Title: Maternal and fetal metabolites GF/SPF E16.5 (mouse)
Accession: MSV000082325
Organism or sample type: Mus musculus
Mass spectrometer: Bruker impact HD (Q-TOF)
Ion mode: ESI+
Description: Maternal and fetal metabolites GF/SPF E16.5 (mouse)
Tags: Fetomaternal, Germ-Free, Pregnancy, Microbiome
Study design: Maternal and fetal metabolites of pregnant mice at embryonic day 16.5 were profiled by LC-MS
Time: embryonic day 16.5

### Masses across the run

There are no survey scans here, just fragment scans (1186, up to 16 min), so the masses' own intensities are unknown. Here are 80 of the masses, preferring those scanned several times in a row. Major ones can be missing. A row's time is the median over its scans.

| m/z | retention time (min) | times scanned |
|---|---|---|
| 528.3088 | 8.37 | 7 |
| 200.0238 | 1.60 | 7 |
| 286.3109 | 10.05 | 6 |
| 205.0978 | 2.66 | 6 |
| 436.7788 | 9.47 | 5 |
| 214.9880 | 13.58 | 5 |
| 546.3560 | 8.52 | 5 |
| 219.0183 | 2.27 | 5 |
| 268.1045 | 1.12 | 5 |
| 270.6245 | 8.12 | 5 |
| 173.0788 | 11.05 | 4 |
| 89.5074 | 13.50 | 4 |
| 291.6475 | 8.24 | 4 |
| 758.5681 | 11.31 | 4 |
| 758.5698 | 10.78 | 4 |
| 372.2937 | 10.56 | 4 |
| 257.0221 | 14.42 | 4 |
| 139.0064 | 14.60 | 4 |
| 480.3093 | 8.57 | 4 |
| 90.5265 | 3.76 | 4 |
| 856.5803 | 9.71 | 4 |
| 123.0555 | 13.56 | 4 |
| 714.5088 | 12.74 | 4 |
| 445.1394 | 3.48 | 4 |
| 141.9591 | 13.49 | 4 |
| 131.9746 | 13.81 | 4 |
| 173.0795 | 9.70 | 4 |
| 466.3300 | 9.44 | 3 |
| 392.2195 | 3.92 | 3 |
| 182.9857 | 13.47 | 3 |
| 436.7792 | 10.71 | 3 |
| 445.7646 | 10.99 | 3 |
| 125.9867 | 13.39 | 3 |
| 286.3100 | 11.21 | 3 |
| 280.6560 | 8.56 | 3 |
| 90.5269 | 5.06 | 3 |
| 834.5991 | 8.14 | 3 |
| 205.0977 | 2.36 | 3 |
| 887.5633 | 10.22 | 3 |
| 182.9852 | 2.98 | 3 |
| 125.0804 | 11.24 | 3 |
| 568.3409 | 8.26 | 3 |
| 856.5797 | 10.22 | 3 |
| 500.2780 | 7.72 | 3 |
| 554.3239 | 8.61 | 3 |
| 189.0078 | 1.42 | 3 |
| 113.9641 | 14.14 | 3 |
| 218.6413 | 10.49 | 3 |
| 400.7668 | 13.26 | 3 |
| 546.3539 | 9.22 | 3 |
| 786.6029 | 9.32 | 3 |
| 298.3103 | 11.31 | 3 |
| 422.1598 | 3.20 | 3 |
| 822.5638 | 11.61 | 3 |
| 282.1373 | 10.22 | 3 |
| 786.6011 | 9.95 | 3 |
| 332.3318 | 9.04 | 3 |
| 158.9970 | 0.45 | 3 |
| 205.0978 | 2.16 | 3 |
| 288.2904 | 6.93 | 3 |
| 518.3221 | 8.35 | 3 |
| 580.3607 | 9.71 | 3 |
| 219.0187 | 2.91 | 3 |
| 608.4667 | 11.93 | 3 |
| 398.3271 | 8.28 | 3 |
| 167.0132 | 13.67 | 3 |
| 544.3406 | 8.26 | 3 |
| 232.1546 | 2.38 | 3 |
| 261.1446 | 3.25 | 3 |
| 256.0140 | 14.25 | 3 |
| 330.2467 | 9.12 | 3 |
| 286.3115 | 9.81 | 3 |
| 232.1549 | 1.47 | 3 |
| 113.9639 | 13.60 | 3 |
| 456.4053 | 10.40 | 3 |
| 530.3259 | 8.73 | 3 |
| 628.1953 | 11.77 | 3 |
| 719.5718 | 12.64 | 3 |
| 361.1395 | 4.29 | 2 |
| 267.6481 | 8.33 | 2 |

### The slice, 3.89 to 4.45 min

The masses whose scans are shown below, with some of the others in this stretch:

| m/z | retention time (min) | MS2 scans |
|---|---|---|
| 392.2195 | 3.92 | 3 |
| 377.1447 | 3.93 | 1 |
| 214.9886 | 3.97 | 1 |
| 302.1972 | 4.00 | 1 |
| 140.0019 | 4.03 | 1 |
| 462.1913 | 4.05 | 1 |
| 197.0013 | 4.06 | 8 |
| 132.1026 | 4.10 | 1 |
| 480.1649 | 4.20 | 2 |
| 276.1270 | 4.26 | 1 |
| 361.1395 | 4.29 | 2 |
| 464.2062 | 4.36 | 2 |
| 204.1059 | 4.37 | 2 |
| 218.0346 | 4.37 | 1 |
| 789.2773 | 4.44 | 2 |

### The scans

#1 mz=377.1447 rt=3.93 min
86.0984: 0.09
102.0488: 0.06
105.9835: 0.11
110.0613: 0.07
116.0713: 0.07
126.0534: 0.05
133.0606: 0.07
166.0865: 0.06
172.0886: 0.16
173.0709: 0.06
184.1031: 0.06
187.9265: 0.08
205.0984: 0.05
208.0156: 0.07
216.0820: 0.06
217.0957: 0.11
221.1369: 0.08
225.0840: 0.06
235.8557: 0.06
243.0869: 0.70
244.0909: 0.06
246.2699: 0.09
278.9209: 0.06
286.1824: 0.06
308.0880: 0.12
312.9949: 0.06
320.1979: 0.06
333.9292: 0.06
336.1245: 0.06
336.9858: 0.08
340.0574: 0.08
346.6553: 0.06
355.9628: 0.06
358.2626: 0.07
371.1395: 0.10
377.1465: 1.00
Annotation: [M+H]+ of C17H20N4O6; a weak lead is Riboflavin, Cc1cc2nc3c(=O)[nH]c(=O)nc-3n(CC(O)C(O)C(O)CO)c2cc1C or something close to it. A better scan would help confirm this. Estimated probability 0.69.
Chance of each structure for C17H20N4O6 [M+H]+: Riboflavin, Cc1cc2nc3c(=O)[nH]c(=O)nc-3n(CC(O)C(O)C(O)CO)c2cc1C: 0.46; Cc1cc2nc(-c3nnco3)c(=O)n(CC(O)C(O)C(O)CO)c2cc1C: 0.06; Cc1cc2nc3[nH]c(=O)n(CC(O)C(O)C(O)CO)c(=O)c3nc2cc1C: 0.06; Cc1cccc2c1nc1c(=O)n(C)c(=O)nc-1n2CC(O)C(O)C(O)CO: 0.03; not listed: 0.39
Assigned peaks: 110.0613: C6H8NO+; 116.0713: C5H10NO2+; 133.0606: C4H9N2O3+; 166.0865: C9H12NO2+; 172.0886: C12H12O+•; 173.0709: C10H9N2O+; 205.0984: C11H13N2O2+; 216.0820: C16H10N+; 225.0840: C5H13N4O6+; 243.0869: C11H15O6+; 308.0880: C13H14N3O6+ (C4H7N lost); 377.1465: precursor

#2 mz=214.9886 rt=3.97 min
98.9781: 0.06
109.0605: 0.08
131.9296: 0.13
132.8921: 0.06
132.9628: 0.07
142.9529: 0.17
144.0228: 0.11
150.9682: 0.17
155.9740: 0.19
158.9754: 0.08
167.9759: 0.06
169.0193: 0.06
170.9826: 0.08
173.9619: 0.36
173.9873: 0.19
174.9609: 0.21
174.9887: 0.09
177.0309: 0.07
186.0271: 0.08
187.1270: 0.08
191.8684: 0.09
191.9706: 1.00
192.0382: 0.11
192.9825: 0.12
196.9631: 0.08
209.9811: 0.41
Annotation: Reads as inorganic or metal-containing ion. Estimated probability 0.80.

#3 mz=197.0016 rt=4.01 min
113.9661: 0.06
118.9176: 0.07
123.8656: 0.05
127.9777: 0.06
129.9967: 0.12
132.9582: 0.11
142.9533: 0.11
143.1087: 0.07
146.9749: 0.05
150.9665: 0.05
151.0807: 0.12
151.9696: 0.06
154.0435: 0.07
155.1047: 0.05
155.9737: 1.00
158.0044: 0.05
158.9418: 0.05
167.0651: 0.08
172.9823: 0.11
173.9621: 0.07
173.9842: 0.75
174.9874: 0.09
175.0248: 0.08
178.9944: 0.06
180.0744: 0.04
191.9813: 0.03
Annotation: Reads as inorganic or metal-containing ion. Estimated probability 0.80.

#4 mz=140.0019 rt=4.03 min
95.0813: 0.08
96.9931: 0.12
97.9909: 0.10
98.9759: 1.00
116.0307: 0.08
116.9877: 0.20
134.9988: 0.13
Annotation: Reads as inorganic or metal-containing ion. Estimated probability 0.80.

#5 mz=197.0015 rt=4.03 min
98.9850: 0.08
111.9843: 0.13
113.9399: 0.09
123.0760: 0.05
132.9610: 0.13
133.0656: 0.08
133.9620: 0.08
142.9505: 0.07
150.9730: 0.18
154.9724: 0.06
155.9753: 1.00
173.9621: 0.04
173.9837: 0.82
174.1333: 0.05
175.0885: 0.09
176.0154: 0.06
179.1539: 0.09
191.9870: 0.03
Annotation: Reads as inorganic or metal-containing ion. Estimated probability 0.80.

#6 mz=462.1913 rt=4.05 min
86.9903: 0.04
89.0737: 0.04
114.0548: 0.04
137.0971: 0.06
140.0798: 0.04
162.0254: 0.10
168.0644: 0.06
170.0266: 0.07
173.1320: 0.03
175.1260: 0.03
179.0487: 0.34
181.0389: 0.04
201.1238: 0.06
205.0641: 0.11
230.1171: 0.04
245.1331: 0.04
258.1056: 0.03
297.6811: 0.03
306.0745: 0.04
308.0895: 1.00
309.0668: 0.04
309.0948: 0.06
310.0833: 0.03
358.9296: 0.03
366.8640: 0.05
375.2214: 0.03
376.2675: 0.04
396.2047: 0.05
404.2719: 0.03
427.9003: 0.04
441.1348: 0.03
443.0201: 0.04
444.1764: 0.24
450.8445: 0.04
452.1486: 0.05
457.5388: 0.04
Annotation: Ion formula probably C19H32N3O8S+.

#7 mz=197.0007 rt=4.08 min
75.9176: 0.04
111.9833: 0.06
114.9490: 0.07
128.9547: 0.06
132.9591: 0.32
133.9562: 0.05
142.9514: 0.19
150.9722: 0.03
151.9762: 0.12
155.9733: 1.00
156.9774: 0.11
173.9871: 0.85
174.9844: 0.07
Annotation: Reads as inorganic or metal-containing ion. Estimated probability 0.80.

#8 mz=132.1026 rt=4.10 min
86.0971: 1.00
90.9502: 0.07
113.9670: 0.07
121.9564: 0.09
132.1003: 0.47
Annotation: Ion formula probably C6H14NO2+. Possibly formed in the source. Estimated probability 0.89.
Assigned peaks: 86.0971: C5H12N+ (CH2O2 lost)

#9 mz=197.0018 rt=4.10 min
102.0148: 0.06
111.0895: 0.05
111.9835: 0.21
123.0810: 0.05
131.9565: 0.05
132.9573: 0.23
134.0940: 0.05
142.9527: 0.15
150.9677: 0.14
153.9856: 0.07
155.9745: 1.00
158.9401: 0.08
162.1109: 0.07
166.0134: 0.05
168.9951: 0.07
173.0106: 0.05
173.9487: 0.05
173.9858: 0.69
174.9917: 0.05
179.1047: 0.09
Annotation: Reads as inorganic or metal-containing ion. Estimated probability 0.80.

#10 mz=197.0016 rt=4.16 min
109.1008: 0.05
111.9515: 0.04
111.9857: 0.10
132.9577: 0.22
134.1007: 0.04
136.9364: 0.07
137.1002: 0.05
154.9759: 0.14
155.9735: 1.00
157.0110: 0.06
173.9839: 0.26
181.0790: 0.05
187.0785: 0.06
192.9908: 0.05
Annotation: Reads as inorganic or metal-containing ion. Estimated probability 0.80.

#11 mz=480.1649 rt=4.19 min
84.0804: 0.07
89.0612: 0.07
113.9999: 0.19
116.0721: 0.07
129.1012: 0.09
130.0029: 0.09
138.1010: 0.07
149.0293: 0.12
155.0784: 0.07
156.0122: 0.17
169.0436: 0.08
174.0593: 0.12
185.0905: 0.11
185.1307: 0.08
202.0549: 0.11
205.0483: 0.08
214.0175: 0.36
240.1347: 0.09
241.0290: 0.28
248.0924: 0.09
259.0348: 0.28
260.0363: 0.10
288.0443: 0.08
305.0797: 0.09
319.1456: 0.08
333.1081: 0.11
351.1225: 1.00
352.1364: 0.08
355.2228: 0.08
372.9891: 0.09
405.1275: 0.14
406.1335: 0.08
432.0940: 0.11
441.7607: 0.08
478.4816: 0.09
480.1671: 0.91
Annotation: Ion formula probably C18H30N3O10S+. Estimated probability 0.56.
Assigned peaks: 84.0804: C5H10N+; 149.0293: C8H7NS+•; 156.0122: C6H6NO2S+; 169.0436: C7H9N2OS+; 174.0593: C7H12NO2S+; 214.0175: C8H8NO4S+; 240.1347: C11H18N3O3+; 248.0924: C13H14NO4+; 333.1081: C16H17N2O6+; 351.1225: C13H23N2O7S+; 352.1364: C12H22N3O9+; 480.1671: precursor

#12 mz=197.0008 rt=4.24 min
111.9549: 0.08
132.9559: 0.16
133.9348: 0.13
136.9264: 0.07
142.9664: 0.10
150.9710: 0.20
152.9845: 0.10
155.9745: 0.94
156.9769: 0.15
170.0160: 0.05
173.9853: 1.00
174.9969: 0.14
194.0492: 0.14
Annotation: Reads as inorganic or metal-containing ion. Estimated probability 0.80.

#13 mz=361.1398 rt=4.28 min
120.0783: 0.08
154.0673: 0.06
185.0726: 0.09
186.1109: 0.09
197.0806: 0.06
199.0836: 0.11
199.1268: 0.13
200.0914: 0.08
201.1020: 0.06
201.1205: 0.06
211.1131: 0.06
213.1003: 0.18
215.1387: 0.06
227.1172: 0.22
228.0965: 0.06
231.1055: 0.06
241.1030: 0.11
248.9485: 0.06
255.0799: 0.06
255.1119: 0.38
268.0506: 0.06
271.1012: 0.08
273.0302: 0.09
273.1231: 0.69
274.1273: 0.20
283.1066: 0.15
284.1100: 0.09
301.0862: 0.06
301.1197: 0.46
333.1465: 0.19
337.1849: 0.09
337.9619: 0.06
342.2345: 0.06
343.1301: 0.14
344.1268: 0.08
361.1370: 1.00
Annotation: Neutral losses: H2O to 343.1301, CO to 333.1465, C2H4O2 to 301.1197. No confident formula. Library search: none.

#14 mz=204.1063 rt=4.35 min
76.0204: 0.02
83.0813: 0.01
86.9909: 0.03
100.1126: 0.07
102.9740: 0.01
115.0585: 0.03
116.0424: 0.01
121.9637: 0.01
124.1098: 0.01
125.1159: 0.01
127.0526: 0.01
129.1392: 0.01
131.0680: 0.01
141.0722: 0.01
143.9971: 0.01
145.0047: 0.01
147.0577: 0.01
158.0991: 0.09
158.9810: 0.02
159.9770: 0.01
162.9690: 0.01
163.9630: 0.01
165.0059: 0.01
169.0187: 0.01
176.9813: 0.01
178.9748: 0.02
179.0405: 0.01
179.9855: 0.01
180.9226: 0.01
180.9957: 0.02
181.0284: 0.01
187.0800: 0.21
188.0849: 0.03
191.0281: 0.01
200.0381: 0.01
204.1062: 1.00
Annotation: Ion formula probably C9H18NO2S+. The call may need more than this one scan. Estimated probability 0.57.
Chance of each structure for C9H17NO2S [M+H]+: 2-pentyl-1,3-thiazolidine-4-carboxylic acid, CCCCCC1NC(C(=O)O)CS1: 0.14; 2-pentan-2-yl-1,3-thiazolidine-4-carboxylic acid, CCCC(C)C1NC(C(=O)O)CS1: 0.05; CC(C)CCC1NC(C(=O)O)CS1 (in silico): 0.03; not listed: 0.78
Assigned peaks: 86.9909: C3H3OS+; 100.1126: C6H14N+; 115.0585: C6H11S+ (C3H7NO2 lost); 187.0800: C9H15O2S+ (NH3 lost); 204.1062: precursor

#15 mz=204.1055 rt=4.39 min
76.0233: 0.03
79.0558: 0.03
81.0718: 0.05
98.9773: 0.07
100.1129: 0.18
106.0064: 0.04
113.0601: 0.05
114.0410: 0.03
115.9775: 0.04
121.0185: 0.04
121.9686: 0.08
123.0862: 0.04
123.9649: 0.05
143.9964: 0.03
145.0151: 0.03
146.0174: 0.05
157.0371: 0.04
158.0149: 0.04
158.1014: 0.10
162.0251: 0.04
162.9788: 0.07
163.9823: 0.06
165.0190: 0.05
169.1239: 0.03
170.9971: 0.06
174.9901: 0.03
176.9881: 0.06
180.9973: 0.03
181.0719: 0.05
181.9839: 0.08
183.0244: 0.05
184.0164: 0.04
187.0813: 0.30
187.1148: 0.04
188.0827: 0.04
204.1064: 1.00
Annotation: Composition C9H18NO2S+; not identified further. A better scan would help confirm this.

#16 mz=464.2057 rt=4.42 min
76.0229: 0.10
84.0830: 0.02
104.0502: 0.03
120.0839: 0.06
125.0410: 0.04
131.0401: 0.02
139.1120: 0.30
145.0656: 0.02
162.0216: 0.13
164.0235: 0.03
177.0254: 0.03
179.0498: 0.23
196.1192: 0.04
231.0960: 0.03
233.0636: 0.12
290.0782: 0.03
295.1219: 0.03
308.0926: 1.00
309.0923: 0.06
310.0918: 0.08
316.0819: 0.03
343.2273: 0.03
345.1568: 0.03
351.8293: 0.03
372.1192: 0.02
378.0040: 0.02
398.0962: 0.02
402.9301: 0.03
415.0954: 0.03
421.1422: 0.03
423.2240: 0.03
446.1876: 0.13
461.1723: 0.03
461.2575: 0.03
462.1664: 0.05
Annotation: [M+H]+ of C19H33N3O8S; probably 4-hydroxynonenal glutathione, CCCCCC(O)C(CC=O)SCC(NC(=O)CCC(N)C(=O)O)C(=O)NCC(=O)O or a near isomer. Estimated probability 0.79.
Assigned peaks: 120.0839: C5H14NS+; 139.1120: C9H15O+; 233.0636: C13H13O2S+; 308.0926: C10H18N3O6S+

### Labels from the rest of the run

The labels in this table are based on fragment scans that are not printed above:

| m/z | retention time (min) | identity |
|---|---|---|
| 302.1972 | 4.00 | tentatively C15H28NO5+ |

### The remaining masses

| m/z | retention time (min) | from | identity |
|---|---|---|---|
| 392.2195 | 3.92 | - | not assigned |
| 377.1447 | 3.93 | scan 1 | tentatively Riboflavin or an isomer, C17H20N4O6 [M+H]+ |
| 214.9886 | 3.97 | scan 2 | probably an inorganic or metal-containing ion |
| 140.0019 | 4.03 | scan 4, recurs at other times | probably an inorganic or metal-containing ion (perhaps background, or a peak's tail) |
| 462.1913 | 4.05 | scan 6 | tentatively C19H32N3O8S+ |
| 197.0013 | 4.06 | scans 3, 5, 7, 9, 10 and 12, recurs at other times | probably an inorganic or metal-containing ion (perhaps background, or a peak's tail) |
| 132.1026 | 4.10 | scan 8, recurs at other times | tentatively C6H14NO2+ (perhaps background, or a peak's tail) |
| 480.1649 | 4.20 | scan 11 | tentatively C18H30N3O10S+ |
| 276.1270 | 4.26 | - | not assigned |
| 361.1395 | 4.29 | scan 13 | not assigned |
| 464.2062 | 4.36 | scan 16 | likely 4-hydroxynonenal glutathione or an isomer, C19H33N3O8S [M+H]+ |
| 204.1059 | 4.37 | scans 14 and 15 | tentatively C9H18NO2S+ |
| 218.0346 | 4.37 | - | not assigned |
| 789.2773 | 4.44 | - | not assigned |